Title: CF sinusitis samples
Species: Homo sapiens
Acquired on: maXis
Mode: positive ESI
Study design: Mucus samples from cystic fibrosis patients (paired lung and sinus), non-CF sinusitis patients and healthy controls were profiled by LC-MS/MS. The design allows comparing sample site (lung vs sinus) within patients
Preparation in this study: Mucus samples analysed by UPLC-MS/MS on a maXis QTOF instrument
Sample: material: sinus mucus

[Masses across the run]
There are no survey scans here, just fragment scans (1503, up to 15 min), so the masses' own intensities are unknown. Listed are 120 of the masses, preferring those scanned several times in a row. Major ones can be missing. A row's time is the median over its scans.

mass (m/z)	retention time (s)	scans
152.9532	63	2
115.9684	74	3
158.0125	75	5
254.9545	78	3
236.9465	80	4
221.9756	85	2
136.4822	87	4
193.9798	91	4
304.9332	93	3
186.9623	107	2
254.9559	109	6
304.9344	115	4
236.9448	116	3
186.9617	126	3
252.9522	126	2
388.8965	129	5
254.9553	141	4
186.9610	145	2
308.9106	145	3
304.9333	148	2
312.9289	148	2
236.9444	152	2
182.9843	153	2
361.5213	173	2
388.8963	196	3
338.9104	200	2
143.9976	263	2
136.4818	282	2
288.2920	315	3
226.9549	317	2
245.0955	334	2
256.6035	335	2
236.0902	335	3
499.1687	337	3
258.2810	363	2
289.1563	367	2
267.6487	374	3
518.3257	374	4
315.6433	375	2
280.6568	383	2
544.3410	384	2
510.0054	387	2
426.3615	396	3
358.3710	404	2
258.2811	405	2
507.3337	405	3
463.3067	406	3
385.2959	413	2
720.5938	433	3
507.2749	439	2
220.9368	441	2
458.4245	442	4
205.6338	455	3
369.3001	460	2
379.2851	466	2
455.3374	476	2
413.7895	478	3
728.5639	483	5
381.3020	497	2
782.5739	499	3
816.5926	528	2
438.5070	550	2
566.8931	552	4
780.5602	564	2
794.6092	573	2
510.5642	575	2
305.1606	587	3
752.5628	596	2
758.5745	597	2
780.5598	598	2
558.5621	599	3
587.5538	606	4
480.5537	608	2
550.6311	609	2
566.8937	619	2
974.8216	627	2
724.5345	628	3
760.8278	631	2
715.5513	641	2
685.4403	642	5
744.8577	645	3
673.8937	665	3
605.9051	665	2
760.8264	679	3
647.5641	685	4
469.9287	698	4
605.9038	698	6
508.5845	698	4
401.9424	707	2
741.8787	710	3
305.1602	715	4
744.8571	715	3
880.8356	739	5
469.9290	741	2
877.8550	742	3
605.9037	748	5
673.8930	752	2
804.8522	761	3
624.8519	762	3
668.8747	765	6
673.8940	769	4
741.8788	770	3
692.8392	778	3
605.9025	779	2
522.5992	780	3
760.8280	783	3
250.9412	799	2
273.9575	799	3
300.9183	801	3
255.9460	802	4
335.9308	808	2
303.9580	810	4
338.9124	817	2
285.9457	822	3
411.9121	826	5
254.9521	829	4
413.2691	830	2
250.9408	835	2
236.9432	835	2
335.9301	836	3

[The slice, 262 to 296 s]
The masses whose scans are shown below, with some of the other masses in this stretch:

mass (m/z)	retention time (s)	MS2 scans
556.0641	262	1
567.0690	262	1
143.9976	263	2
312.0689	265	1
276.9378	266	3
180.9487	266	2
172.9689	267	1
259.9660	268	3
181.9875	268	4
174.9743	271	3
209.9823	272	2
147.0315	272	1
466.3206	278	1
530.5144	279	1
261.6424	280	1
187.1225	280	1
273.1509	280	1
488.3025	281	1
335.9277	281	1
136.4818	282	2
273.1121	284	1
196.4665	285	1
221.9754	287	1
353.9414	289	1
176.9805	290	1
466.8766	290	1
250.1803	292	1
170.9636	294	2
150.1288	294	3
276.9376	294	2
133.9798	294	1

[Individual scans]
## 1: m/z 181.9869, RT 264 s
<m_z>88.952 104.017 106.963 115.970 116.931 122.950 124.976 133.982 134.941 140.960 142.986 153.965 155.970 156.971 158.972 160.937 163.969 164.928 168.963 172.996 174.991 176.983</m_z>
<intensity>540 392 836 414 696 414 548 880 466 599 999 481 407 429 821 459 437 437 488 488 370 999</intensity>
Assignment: Reads as inorganic or metal-containing ion. (p = 0.65)

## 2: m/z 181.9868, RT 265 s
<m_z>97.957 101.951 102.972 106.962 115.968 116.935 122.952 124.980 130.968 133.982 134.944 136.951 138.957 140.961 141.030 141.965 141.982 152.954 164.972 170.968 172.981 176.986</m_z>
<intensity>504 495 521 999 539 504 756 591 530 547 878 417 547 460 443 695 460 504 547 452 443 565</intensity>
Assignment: Reads as inorganic or metal-containing ion. (p = 0.65)

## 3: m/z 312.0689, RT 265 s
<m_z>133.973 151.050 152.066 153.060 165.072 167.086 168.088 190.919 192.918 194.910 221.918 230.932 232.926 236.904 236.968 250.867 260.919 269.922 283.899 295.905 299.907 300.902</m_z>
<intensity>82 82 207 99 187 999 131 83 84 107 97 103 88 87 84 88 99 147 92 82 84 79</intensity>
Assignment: Likely formula C15H15NO3S ([M+Na]+, ion C15H15NNaO3S+). (p = 0.90).
Peaks:
167.086: C13H11+
152.066: C9H12S+•
Possible structures for C15H15NO3S [M+Na]+ (probability):
0.50 Adrafinil, O=C(CS(=O)C(c1ccccc1)c1ccccc1)NO
0.23 Modafinil sulfone, NC(=O)CS(=O)(=O)C(c1ccccc1)c1ccccc1
0.27 other

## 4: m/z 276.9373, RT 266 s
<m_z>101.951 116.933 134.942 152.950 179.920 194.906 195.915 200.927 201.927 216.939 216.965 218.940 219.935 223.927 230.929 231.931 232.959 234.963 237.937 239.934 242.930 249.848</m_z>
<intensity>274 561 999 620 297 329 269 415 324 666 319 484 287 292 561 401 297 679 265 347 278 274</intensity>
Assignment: Reads as inorganic or metal-containing ion. (p = 0.65)

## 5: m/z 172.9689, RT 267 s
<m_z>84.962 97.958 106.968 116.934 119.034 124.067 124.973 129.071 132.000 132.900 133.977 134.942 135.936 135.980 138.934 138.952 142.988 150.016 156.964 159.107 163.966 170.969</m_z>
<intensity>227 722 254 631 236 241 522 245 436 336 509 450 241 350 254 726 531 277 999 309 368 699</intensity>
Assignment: Reads as inorganic or metal-containing ion. (p = 0.65)

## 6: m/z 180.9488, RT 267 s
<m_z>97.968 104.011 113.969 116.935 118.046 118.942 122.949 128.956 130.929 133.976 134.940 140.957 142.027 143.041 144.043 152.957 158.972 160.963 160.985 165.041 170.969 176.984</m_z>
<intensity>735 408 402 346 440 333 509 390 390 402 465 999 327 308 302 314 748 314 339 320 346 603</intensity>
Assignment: Reads as inorganic or metal-containing ion. (p = 0.65)

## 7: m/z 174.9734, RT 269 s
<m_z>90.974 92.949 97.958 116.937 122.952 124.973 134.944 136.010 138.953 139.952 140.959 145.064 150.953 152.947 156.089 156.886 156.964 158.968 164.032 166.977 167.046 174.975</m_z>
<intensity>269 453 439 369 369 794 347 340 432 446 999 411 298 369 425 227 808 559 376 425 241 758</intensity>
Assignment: Reads as inorganic or metal-containing ion. (p = 0.65)

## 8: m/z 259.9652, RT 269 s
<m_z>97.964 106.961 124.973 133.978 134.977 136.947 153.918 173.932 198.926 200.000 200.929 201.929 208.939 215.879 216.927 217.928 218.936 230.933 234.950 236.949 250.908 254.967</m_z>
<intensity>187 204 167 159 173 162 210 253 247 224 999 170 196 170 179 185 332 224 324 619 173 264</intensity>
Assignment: Reads as inorganic or metal-containing ion. (p = 0.65)

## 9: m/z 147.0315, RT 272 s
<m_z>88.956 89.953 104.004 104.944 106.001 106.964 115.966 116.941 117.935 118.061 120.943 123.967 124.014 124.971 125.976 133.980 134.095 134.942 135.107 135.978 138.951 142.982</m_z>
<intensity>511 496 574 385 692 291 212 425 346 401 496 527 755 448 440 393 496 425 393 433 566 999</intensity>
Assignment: Reads as inorganic or metal-containing ion. (p = 0.65)

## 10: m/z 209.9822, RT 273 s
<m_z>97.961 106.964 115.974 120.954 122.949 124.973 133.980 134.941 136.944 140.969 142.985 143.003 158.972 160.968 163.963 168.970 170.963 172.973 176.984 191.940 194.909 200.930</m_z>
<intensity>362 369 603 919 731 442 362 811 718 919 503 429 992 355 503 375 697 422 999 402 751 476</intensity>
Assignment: Reads as inorganic or metal-containing ion. (p = 0.65)

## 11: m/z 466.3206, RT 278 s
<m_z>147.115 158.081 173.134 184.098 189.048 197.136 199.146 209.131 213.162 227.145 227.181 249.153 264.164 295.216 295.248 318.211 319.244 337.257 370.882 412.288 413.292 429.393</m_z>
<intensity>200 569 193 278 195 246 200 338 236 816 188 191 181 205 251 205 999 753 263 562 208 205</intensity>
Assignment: Ion formula C26H44NO6+; adduct and structure open.

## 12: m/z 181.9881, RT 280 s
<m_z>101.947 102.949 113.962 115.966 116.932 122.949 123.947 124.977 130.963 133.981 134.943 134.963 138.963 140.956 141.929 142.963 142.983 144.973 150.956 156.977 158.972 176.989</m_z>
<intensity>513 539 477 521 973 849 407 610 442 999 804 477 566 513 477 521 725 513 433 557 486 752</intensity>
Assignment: Reads as inorganic or metal-containing ion. (p = 0.65)

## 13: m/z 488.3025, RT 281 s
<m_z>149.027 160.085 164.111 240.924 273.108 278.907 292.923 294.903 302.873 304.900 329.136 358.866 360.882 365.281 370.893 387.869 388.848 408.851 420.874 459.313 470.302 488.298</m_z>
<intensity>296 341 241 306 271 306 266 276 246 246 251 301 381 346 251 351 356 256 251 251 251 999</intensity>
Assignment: Ion formula C26H43NNaO6+; adduct and structure open. This ion alone may not settle the call. Some main peaks are unassigned, so the spectrum may be mixed.

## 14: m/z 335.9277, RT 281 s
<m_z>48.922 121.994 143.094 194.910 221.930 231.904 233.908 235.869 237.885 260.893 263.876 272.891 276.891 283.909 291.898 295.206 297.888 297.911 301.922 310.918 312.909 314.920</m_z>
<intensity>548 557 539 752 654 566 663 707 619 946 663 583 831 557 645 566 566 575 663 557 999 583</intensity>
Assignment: Reads as inorganic or metal-containing ion. (p = 0.65)

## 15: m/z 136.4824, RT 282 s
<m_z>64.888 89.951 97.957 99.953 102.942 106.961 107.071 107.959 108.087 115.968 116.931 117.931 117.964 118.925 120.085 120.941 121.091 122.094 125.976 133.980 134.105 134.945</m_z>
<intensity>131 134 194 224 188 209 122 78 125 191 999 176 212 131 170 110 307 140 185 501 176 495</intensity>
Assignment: Reads as inorganic or metal-containing ion. A better scan would help confirm this. (p = 0.78)

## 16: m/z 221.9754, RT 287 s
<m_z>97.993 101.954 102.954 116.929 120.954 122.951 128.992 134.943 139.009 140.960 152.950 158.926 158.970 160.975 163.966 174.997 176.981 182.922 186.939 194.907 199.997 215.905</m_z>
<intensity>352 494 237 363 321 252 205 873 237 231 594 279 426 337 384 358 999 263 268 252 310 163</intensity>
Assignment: Reads as inorganic or metal-containing ion. (p = 0.65)

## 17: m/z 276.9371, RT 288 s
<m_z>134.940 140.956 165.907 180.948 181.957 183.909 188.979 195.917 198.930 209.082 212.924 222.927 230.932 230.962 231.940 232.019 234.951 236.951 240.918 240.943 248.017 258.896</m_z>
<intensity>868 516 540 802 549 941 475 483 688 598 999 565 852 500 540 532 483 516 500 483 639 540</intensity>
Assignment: Reads as inorganic or metal-containing ion. (p = 0.65)

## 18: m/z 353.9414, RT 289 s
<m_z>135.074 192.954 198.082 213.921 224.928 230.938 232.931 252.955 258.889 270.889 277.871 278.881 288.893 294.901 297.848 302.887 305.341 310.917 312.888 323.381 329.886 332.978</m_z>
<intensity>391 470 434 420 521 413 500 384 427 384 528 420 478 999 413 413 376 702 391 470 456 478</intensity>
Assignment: Reads as inorganic or metal-containing ion. (p = 0.65)

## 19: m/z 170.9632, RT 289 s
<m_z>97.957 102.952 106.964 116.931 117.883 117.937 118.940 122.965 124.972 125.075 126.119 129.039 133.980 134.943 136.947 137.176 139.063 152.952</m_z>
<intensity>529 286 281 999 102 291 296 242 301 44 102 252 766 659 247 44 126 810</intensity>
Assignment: Reads as inorganic or metal-containing ion. (p = 0.65)

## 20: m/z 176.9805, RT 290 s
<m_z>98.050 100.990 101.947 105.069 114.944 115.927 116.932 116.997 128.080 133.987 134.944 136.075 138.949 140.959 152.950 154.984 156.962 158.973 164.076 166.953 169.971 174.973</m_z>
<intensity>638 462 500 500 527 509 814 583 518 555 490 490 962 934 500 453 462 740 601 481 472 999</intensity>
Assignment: Reads as inorganic or metal-containing ion. (p = 0.65)

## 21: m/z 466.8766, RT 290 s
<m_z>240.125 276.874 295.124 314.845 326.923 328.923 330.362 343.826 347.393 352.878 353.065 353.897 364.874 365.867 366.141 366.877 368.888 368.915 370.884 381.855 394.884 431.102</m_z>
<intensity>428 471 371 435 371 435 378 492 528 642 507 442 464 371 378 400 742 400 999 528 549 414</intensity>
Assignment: Reads as inorganic or metal-containing ion. (p = 0.65)

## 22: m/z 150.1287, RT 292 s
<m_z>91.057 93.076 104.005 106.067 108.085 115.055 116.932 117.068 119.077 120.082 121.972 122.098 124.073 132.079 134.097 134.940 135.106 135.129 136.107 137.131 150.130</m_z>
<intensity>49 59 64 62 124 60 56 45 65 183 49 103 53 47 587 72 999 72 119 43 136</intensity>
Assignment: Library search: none. No formula scored well.

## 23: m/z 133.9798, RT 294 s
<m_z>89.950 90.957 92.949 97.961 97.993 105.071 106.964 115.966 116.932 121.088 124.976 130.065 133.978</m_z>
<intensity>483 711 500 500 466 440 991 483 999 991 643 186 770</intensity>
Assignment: Reads as inorganic or metal-containing ion. (p = 0.80)

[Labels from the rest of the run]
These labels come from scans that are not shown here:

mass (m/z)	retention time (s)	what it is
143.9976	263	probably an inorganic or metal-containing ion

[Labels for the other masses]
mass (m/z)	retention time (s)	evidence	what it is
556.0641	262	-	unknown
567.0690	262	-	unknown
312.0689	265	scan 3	probably C15H15NO3S [M+Na]+
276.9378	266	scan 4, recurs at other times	probably an inorganic or metal-containing ion (perhaps background, or a peak's tail)
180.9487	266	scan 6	probably an inorganic or metal-containing ion
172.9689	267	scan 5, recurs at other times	probably an inorganic or metal-containing ion (perhaps background, or a peak's tail)
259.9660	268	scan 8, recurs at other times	probably an inorganic or metal-containing ion (perhaps background, or a peak's tail)
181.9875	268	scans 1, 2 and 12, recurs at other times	probably an inorganic or metal-containing ion (perhaps background, or a peak's tail)
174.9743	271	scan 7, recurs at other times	probably an inorganic or metal-containing ion (perhaps background, or a peak's tail)
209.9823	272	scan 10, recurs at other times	probably an inorganic or metal-containing ion (perhaps background, or a peak's tail)
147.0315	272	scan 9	probably an inorganic or metal-containing ion
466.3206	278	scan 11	probably C26H44NO6+
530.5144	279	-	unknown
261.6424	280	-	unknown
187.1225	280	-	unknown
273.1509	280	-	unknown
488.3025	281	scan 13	probably C26H43NNaO6+ (the spectrum may be mixed)
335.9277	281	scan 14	probably an inorganic or metal-containing ion
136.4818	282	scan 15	probably an inorganic or metal-containing ion
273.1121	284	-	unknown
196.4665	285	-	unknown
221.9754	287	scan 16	probably an inorganic or metal-containing ion
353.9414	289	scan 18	probably an inorganic or metal-containing ion
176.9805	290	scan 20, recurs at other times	probably an inorganic or metal-containing ion (perhaps background, or a peak's tail)
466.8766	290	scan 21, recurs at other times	probably an inorganic or metal-containing ion (perhaps background, or a peak's tail)
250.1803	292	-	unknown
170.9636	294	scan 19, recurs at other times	probably an inorganic or metal-containing ion (perhaps background, or a peak's tail)
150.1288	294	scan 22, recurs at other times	unknown (perhaps background, or a peak's tail)
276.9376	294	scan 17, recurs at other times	probably an inorganic or metal-containing ion (perhaps background, or a peak's tail)
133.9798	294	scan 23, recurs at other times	probably an inorganic or metal-containing ion (perhaps background, or a peak's tail)